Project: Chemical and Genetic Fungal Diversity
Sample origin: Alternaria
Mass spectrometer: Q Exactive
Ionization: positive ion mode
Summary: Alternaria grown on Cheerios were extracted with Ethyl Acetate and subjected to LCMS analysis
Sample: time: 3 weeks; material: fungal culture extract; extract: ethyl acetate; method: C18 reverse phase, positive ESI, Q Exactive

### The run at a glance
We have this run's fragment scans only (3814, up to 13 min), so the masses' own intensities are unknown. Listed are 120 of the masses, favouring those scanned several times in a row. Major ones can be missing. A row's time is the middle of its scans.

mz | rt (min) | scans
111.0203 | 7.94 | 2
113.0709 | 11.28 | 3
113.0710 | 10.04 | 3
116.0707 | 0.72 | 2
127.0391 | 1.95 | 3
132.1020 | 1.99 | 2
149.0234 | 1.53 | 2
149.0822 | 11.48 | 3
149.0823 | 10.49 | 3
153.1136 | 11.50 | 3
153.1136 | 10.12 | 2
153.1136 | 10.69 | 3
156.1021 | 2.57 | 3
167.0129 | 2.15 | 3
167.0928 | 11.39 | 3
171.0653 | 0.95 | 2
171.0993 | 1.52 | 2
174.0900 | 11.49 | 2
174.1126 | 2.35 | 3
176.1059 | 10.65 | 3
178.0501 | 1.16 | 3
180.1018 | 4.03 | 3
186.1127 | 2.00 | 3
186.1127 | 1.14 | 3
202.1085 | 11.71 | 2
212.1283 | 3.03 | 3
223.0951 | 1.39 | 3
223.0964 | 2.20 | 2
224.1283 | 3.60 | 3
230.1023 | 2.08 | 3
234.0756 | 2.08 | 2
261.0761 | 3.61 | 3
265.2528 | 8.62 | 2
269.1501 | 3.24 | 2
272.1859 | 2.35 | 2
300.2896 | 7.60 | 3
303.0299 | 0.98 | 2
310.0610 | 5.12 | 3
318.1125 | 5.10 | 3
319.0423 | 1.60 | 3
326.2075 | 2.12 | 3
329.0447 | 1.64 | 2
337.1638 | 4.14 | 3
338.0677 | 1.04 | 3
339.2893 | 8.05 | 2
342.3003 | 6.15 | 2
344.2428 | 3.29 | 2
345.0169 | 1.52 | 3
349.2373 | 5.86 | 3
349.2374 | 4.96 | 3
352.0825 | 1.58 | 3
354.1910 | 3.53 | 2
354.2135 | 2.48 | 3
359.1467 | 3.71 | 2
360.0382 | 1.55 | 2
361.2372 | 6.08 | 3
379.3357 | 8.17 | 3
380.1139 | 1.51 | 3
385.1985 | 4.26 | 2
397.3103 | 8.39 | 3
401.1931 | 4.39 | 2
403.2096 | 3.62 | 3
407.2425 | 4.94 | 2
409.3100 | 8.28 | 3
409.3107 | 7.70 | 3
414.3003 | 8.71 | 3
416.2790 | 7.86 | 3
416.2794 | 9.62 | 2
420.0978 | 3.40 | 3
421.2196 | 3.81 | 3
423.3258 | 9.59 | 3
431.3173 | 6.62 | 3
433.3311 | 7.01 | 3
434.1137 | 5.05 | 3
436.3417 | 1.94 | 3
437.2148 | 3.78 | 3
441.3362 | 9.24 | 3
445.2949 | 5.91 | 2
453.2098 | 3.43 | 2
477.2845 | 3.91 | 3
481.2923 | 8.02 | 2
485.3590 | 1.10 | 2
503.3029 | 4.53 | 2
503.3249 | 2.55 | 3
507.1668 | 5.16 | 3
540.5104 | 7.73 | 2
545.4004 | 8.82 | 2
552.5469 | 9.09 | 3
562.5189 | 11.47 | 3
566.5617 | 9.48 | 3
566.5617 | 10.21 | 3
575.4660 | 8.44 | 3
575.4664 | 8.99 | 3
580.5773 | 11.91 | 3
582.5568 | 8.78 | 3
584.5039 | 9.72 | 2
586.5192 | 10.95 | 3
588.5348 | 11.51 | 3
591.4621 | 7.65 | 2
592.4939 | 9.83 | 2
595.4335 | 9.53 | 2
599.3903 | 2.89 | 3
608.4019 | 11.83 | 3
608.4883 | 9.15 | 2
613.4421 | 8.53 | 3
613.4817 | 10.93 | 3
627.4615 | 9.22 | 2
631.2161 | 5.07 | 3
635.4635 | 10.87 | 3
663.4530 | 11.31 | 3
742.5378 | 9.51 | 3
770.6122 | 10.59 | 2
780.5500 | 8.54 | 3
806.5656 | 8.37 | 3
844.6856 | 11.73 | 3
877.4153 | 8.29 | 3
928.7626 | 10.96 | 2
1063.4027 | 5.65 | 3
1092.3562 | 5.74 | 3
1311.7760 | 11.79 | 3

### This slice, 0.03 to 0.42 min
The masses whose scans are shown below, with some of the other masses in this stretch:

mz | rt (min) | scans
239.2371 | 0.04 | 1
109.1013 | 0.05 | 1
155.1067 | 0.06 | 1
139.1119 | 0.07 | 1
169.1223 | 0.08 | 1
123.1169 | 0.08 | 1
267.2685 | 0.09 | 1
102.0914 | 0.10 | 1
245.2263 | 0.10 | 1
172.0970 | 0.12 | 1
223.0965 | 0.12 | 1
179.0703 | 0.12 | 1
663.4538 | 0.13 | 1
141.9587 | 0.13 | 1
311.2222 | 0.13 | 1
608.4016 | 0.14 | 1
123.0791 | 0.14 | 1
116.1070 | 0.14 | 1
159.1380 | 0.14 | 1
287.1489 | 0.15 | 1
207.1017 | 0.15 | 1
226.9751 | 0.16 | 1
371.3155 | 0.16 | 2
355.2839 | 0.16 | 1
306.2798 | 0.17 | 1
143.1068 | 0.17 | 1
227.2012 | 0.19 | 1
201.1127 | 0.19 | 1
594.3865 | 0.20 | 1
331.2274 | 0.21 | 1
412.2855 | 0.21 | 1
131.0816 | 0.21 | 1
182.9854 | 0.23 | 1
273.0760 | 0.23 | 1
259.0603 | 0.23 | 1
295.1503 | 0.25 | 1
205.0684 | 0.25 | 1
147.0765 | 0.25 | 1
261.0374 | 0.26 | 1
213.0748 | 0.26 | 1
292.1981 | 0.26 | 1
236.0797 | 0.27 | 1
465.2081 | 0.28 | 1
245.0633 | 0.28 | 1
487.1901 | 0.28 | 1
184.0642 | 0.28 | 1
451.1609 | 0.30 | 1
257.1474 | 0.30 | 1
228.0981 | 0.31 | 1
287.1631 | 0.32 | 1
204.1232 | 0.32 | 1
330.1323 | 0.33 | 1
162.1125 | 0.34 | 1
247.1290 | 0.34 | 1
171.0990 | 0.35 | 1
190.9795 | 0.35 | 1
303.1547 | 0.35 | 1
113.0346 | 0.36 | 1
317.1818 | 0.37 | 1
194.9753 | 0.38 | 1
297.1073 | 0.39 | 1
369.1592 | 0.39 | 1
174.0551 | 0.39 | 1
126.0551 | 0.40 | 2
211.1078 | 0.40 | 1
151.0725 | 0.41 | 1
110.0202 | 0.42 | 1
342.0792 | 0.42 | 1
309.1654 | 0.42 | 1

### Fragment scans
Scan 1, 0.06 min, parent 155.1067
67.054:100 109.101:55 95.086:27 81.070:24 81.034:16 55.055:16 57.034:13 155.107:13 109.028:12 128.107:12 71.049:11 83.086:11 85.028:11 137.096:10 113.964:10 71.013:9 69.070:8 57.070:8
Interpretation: Likely formula C9H14O2 ([M+H]+, ion C9H15O2+). Confidence 0.83.
Annotated peaks:
- 55.055 = C4H7+
- 57.034 = C3H5O+
- 57.070 = C4H9+
- 67.054 = C5H7+
- 69.070 = C5H9+
- 71.013 = C3H3O2+
- 71.049 = C4H7O+
- 81.034 = C5H5O+
- 81.070 = C6H9+
- 83.086 = C6H11+
- 85.028 = C4H5O2+
- 95.086 = C7H11+
- 109.101 = C8H13+
- 137.096 = C9H13O+
- 155.107 = C9H15O2+ (precursor)

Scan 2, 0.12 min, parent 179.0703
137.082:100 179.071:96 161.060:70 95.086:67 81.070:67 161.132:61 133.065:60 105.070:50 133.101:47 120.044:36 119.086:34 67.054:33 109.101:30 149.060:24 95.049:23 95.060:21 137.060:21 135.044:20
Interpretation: Ion formula C10H11O3+; adduct and structure open. Confidence 1.00.
Annotated peaks:
- 67.054 = C5H7+
- 81.070 = C6H9+
- 95.049 = C6H7O+
- 95.086 = C7H11+
- 105.070 = C8H9+
- 133.065 = C9H9O+
- 135.044 = C8H7O2+
- 137.060 = C8H9O2+
- 149.060 = C9H9O2+
- 161.060 = C10H9O2+
- 179.071 = C10H11O3+ (precursor)

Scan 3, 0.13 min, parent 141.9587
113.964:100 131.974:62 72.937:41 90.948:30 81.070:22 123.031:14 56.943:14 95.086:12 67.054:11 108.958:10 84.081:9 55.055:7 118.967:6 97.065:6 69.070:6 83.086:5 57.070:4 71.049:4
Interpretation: Likely inorganic or metal-containing ion. Confidence 0.80.

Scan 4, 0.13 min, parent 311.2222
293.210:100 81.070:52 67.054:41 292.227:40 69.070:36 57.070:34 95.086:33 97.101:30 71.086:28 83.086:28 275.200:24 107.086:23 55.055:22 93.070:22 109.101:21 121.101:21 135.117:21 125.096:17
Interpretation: Ion formula C18H31O4+; adduct and structure open. Confidence 1.00.
Annotated peaks:
- 55.055 = C4H7+
- 57.070 = C4H9+
- 67.054 = C5H7+
- 69.070 = C5H9+
- 71.086 = C5H11+
- 81.070 = C6H9+
- 83.086 = C6H11+
- 93.070 = C7H9+
- 95.086 = C7H11+
- 97.101 = C7H13+
- 107.086 = C8H11+
- 109.101 = C8H13+
- 121.101 = C9H13+
- 125.096 = C8H13O+
- 135.117 = C10H15+
- 275.200 = C18H27O2+

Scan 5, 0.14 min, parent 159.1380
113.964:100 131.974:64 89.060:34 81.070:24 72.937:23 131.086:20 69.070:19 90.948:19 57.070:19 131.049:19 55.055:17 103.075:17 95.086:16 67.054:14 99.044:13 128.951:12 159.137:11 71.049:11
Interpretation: Likely formula C9H18O2 ([M+H]+, ion C9H19O2+). Some main peaks are unassigned, so the spectrum may be mixed.

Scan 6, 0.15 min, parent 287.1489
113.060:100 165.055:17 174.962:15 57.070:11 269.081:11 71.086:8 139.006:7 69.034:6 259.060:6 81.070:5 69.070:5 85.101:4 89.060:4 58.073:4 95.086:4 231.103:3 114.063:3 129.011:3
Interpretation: Tentatively C=C(C)C(=O)OCCOCCOCCOC(=O)C(=C)C (C14H22O6, [M+H]+). Confidence 0.56.
Annotated peaks:
- 57.070 = C4H9+
- 69.034 = C4H5O+
- 69.070 = C5H9+
- 71.086 = C5H11+
- 81.070 = C6H9+
- 85.101 = C6H13+
- 89.060 = C4H9O2+
- 113.060 = C6H9O2+
Possible structures for C14H22O6 [M+H]+ (probability):
- C=C(C)C(=O)OCCOCCOCCOC(=O)C(=C)C: 0.56
- something else: 0.44

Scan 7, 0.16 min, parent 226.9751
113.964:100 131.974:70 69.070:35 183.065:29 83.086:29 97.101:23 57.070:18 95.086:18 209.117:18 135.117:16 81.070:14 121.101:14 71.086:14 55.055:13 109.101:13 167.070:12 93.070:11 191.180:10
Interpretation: Likely iron adduct ion: FeC6H7N2O4+. Confidence 0.68.

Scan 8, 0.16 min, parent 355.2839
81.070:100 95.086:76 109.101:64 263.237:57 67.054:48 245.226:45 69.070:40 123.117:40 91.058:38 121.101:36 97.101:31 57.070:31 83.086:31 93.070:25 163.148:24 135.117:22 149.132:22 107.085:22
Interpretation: Likely formula C21H38O4 ([M+H]+, ion C21H39O4+). Confidence 0.97.
Annotated peaks:
- 57.070 = C4H9+
- 67.054 = C5H7+
- 69.070 = C5H9+
- 81.070 = C6H9+
- 83.086 = C6H11+
- 93.070 = C7H9+
- 95.086 = C7H11+
- 97.101 = C7H13+
- 107.085 = C8H11+
- 109.101 = C8H13+
- 121.101 = C9H13+
- 123.117 = C9H15+
- 135.117 = C10H15+
- 149.132 = C11H17+
- 163.148 = C12H19+
- 245.226 = C18H29+
- 263.237 = C18H31O+

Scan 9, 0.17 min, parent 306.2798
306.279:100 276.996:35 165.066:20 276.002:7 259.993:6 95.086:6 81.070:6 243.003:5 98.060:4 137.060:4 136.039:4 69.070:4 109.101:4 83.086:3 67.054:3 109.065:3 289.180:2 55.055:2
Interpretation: Best ion formula, uncertain: C20H36NO+.

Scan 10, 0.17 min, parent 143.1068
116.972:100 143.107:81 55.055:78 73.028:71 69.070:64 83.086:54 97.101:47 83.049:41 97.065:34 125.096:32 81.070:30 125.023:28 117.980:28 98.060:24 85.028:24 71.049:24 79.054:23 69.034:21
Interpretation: Neutral losses: H2O to 125.096, CH2O2 to 97.101, C2H6O to 97.065, C2H4O2 to 83.086. Fragments with one fitting formula: 125.096 C8H13O+, 98.060 C5H8NO+, 97.101 C7H13+, 97.065 C6H9O+, 85.028 C4H5O2+, 83.086 C6H11+, 83.049 C5H7O+, 81.070 C6H9+, 73.028 C3H5O2+, 71.049 C4H7O+, 69.070 C5H9+, 69.034 C4H5O+, 55.055 C4H7+.

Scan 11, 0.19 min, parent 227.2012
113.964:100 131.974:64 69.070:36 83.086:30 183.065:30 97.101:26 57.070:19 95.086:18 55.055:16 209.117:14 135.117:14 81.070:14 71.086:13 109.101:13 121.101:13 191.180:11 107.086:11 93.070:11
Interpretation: Likely formula C14H26O2 ([M+H]+, ion C14H27O2+). Confidence 0.77.
Annotated peaks:
- 55.055 = C4H7+
- 57.070 = C4H9+
- 69.070 = C5H9+
- 71.086 = C5H11+
- 81.070 = C6H9+
- 83.086 = C6H11+
- 93.070 = C7H9+
- 95.086 = C7H11+
- 97.101 = C7H13+
- 107.086 = C8H11+
- 109.101 = C8H13+
- 121.101 = C9H13+
- 191.180 = C14H23+

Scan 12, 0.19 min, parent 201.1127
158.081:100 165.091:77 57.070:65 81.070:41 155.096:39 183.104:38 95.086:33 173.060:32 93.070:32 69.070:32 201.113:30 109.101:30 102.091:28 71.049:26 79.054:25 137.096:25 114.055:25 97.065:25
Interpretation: Likely formula C10H16O4 ([M+H]+, ion C10H17O4+). Confidence 0.85.
Annotated peaks:
- 57.070 = C4H9+
- 69.070 = C5H9+
- 71.049 = C4H7O+
- 79.054 = C6H7+
- 81.070 = C6H9+
- 93.070 = C7H9+
- 95.086 = C7H11+
- 97.065 = C6H9O+
- 109.101 = C8H13+
- 137.096 = C9H13O+
- 165.091 = C10H13O2+
- 201.113 = C10H17O4+ (precursor)

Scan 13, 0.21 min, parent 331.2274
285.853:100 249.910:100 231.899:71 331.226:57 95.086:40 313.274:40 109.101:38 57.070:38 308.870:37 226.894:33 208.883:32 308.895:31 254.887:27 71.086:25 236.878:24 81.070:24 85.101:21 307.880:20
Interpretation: Ion formula C21H31O3+; adduct and structure open. A better scan would help confirm this. Some main peaks are unassigned, so the spectrum may be mixed.

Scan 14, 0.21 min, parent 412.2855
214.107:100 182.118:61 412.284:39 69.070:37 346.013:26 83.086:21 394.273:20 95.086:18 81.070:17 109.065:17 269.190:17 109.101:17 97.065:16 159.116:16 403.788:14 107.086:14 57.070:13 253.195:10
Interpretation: Best ion formula, uncertain: C26H38NO3+. Confidence 0.90.
Annotated peaks:
- 57.070 = C4H9+
- 69.070 = C5H9+
- 81.070 = C6H9+
- 83.086 = C6H11+
- 95.086 = C7H11+
- 97.065 = C6H9O+
- 107.086 = C8H11+
- 109.065 = C7H9O+
- 109.101 = C8H13+
- 159.116 = C12H15+
- 182.118 = C10H16NO2+
- 253.195 = C19H25+
- 269.190 = C19H25O+
- 394.273 = C26H36NO2+
- 412.284 = C26H38NO3+ (precursor)

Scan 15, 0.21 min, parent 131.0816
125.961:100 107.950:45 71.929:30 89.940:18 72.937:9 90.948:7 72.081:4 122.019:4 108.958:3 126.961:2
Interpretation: Best ion formula, uncertain: C5H11N2O2+. A better scan would help confirm this. Some main peaks are unassigned, so the spectrum may be mixed.

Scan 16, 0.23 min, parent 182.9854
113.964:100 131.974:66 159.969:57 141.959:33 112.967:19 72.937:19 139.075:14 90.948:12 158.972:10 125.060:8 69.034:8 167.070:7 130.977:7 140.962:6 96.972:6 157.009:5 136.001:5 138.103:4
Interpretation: Likely iron adduct ion: FeC5H7N2O2+. A better scan would help confirm this. Confidence 0.92.

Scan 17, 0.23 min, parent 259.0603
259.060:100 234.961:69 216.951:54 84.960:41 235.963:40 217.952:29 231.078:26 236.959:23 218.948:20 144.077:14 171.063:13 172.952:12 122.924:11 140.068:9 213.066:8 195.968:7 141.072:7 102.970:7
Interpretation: Ion formula C14H11O5+; adduct and structure open. A better scan would help confirm this. Some main peaks are unassigned, so the spectrum may be mixed.

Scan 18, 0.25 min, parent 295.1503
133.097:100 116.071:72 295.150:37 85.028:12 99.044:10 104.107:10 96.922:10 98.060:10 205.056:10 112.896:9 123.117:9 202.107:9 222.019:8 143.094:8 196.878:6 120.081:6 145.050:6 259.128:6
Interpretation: Likely formula C11H22N2O7 ([M+H]+, ion C11H23N2O7+). A better scan would help confirm this. Confidence 0.75.
Annotated peaks:
- 85.028 = C4H5O2+
- 98.060 = C5H8NO+
- 99.044 = C5H7O2+
- 104.107 = C5H14NO+
- 116.071 = C5H10NO2+
- 120.081 = C8H10N+
- 123.117 = C9H15+
- 133.097 = C5H13N2O2+
- 145.050 = C6H9O4+
- 202.107 = C9H16NO4+
- 259.128 = C11H19N2O5+
- 295.150 = C11H23N2O7+ (precursor)

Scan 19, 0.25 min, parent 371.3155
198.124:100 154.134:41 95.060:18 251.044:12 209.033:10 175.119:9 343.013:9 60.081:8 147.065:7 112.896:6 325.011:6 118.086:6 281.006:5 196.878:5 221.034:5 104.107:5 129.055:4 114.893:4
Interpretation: Ion formula C22H43O4+; adduct and structure open. A better scan would help confirm this.

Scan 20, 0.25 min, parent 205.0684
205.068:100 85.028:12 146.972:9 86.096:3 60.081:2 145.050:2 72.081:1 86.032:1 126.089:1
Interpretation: No annotation.

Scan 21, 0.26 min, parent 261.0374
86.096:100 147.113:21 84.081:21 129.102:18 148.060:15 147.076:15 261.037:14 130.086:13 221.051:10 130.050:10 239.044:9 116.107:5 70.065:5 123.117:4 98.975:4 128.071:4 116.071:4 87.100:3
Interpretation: Fragments with one fitting formula: 130.050 C5H8NO3+, 84.081 C5H10N+. Often a marker: 84.081 (lysine or pipecolate immonium); isomers are possible.

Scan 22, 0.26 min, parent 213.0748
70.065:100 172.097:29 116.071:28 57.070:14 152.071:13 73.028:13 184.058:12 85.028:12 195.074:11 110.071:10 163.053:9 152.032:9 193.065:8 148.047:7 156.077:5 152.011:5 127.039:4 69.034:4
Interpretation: Best ion formula, uncertain: C6H14KN4O2+. The call may need more than this one scan. Confidence 0.58.
Annotated peaks:
- 57.070 = C4H9+
- 69.034 = C4H5O+
- 70.065 = C4H8N+
- 73.028 = C3H5O2+
- 85.028 = C4H5O2+
- 110.071 = C5H8N3+
- 116.071 = C5H10NO2+
- 152.011 = C5H7KNO2+
- 156.077 = C6H10N3O2+
Possible structures for C6H14N4O2 [M+K]+ (probability):
- Arginine, NC(N)=NCCCC(N)C(=O)O: 0.17
- something else: 0.83

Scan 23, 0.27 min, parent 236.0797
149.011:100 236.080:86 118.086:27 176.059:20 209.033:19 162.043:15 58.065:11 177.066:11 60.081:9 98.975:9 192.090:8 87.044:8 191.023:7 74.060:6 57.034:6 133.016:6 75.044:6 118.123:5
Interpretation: Best ion formula, uncertain: C9H15KN3O2+. This ion alone may not settle the call. Confidence 0.58.
Annotated peaks:
- 57.034 = C3H5O+
- 58.065 = C3H8N+
- 60.081 = C3H10N+
- 74.060 = C3H8NO+
- 75.044 = C3H7O2+
- 87.044 = C4H7O2+
- 118.086 = C5H12NO2+
- 133.016 = C5H6KN2+
- 149.011 = C5H6KN2O+
- 162.043 = C6H9KN3+
- 176.059 = C7H11KN3+
- 191.023 = C7H8KN2O2+
- 192.090 = C8H15KN3+
- 236.080 = C9H15KN3O2+ (precursor)

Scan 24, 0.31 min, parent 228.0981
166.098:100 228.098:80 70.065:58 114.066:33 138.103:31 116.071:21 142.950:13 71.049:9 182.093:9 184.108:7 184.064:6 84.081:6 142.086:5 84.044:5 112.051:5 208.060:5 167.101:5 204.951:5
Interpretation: Likely formula C9H13N3O4 ([M+H]+, ion C9H14N3O4+). Confidence 0.77.
Annotated peaks:
- 70.065 = C4H8N+
- 71.049 = C4H7O+
- 84.044 = C4H6NO+
- 84.081 = C5H10N+
- 112.051 = C4H6N3O+
- 114.066 = C4H8N3O+
- 116.071 = C5H10NO2+
- 138.103 = C7H12N3+
- 142.086 = C7H12NO2+
- 166.098 = C8H12N3O+
- 182.093 = C8H12N3O2+
- 184.108 = C8H14N3O2+
- 228.098 = C9H14N3O4+ (precursor)

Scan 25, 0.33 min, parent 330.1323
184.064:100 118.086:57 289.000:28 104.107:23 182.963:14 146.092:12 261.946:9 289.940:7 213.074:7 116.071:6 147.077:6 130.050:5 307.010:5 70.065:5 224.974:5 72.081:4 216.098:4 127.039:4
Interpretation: Fragments with one fitting formula: 147.077 C5H11N2O3+, 146.092 C5H12N3O2+, 130.050 C5H8NO3+, 118.086 C5H12NO2+, 116.071 C5H10NO2+, 104.107 C5H14NO+. Often a marker: 104.107 (choline); isomers are possible.

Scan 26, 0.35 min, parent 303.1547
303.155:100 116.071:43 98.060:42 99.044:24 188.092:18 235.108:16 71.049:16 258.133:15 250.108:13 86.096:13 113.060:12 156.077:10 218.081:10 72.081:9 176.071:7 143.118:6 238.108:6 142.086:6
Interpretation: Ion formula C13H23N2O6+; adduct and structure open. Confidence 0.97.
Annotated peaks:
- 71.049 = C4H7O+
- 72.081 = C4H10N+
- 86.096 = C5H12N+
- 98.060 = C5H8NO+
- 99.044 = C5H7O2+
- 113.060 = C6H9O2+
- 116.071 = C5H10NO2+
- 142.086 = C7H12NO2+
- 143.118 = C7H15N2O+
- 176.071 = C10H10NO2+
- 188.092 = C8H14NO4+
- 218.081 = C12H12NO3+
- 235.108 = C12H15N2O3+
- 238.108 = C12H16NO4+
- 250.108 = C13H16NO4+
- 258.133 = C12H20NO5+
- 303.155 = C13H23N2O6+ (precursor)

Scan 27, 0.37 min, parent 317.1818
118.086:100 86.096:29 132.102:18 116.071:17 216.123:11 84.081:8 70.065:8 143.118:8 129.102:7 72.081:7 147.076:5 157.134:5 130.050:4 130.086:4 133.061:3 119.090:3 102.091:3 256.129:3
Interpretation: Likely formula C13H24N4O5 ([M+H]+, ion C13H25N4O5+). Confidence 0.97.
Annotated peaks:
- 70.065 = C4H8N+
- 72.081 = C4H10N+
- 84.081 = C5H10N+
- 86.096 = C5H12N+
- 116.071 = C5H10NO2+
- 118.086 = C5H12NO2+
- 129.102 = C6H13N2O+
- 130.050 = C5H8NO3+
- 132.102 = C6H14NO2+
- 143.118 = C7H15N2O+
- 147.076 = C5H11N2O3+
- 157.134 = C8H17N2O+
- 216.123 = C10H18NO4+

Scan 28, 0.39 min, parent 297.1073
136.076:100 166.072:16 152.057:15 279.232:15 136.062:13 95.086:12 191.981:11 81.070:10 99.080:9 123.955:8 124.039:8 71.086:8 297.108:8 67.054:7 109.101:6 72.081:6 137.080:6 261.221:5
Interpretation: Fragments with one fitting formula: 166.072 C6H8N5O+, 136.076 C8H10NO+, 136.062 C5H6N5+, 124.039 C6H6NO2+, 109.101 C8H13+, 99.080 C6H11O+, 95.086 C7H11+, 81.070 C6H9+, 72.081 C4H10N+, 71.086 C5H11+, 67.054 C5H7+. Often a marker: 136.076 (tyrosine immonium); isomers are possible.

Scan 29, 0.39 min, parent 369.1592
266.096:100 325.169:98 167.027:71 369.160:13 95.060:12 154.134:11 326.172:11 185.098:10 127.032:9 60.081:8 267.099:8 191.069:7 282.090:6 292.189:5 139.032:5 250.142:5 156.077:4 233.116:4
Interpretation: Neutral losses: CO2 to 325.169. Fragments with one fitting formula: 154.134 C8H16N3+, 95.060 C5H7N2+, 60.081 C3H10N+. Tentative formulas, best first: C16H25N4O4S+ 0.31.

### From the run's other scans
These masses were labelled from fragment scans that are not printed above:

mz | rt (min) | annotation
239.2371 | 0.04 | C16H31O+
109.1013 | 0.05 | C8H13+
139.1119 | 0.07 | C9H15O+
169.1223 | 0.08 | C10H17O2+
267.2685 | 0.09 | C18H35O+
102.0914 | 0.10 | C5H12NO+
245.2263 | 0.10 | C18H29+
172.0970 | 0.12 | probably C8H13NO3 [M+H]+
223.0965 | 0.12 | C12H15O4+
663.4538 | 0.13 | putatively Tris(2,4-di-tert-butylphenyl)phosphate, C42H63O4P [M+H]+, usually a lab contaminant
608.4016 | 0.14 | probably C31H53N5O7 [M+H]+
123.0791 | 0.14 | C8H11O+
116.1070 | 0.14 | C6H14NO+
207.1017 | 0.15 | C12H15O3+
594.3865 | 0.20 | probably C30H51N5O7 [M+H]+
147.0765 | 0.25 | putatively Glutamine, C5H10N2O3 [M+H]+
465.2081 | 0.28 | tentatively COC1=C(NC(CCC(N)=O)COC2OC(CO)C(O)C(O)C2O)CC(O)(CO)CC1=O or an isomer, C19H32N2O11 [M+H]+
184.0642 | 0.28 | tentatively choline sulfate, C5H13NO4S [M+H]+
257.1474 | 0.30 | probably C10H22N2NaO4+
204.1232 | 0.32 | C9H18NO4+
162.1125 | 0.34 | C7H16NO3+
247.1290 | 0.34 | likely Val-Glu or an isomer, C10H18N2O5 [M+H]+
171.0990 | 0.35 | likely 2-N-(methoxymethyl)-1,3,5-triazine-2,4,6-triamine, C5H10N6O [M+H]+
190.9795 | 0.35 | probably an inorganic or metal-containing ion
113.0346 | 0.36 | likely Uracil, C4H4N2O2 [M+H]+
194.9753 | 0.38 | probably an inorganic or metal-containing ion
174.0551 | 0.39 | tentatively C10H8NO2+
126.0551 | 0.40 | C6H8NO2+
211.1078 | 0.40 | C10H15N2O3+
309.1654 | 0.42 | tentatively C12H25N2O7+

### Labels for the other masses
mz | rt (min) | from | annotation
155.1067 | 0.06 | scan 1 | probably C9H14O2 [M+H]+
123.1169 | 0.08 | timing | probably [M+H-2H2O]+ of the molecule that gives 159.1380 (C9H18O2)
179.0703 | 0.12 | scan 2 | C10H11O3+
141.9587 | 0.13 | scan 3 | probably an inorganic or metal-containing ion
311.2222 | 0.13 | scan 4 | C18H31O4+
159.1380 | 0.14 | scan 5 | probably C9H18O2 [M+H]+ (the spectrum may be mixed)
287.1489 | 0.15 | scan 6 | tentatively C=C(C)C(=O)OCCOCCOCCOC(=O)C(=C)C, C14H22O6 [M+H]+, usually a lab contaminant
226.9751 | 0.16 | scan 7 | probably an iron adduct ion
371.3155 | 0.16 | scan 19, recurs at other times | probably C22H43O4+ (perhaps background, or a peak's tail)
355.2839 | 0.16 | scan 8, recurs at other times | probably C21H38O4 [M+H]+ (perhaps background, or a peak's tail)
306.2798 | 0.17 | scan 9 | tentatively C20H36NO+
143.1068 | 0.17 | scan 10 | unlabelled
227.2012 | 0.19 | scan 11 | probably C14H26O2 [M+H]+
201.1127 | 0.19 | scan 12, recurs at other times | probably C10H16O4 [M+H]+ (perhaps background, or a peak's tail)
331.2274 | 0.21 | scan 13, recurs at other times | probably C21H31O3+ (the spectrum may be mixed) (perhaps background, or a peak's tail)
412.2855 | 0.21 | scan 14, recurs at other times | tentatively C26H38NO3+ (perhaps background, or a peak's tail)
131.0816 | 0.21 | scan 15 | tentatively C5H11N2O2+ (the spectrum may be mixed)
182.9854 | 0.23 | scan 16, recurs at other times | probably an iron adduct ion (perhaps background, or a peak's tail)
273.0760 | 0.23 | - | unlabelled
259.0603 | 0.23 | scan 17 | probably C14H11O5+ (the spectrum may be mixed)
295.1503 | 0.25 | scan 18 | probably C11H22N2O7 [M+H]+
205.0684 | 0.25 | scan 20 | unlabelled
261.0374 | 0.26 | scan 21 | unlabelled
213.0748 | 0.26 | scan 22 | tentatively C6H14KN4O2+
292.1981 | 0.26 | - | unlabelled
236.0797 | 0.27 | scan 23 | tentatively C9H15KN3O2+
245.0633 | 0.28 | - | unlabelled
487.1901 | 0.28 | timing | probably [M+Na]+ of the molecule that gives 465.2081 (C19H32N2O11)
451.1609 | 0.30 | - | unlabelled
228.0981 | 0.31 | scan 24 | probably C9H13N3O4 [M+H]+
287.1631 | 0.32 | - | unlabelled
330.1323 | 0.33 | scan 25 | unlabelled
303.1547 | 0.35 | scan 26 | C13H23N2O6+
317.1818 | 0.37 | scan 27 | probably C13H24N4O5 [M+H]+
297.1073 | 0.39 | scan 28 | unlabelled
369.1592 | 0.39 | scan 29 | unlabelled
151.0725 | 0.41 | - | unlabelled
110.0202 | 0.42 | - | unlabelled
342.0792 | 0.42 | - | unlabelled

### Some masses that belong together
- At 0.14 min, 2 masses probably come from one molecule, C9H18O2: 159.1380 [M+H]+ and 123.1169 [M+H-2H2O]+.
- At 0.28 min, 2 masses probably come from one molecule, tentatively COC1=C(NC(CCC(N)=O)COC2OC(CO)C(O)C(O)C2O)CC(O)(CO)CC1=O or an isomer (C19H32N2O11): 465.2081 [M+H]+ and 487.1901 [M+Na]+.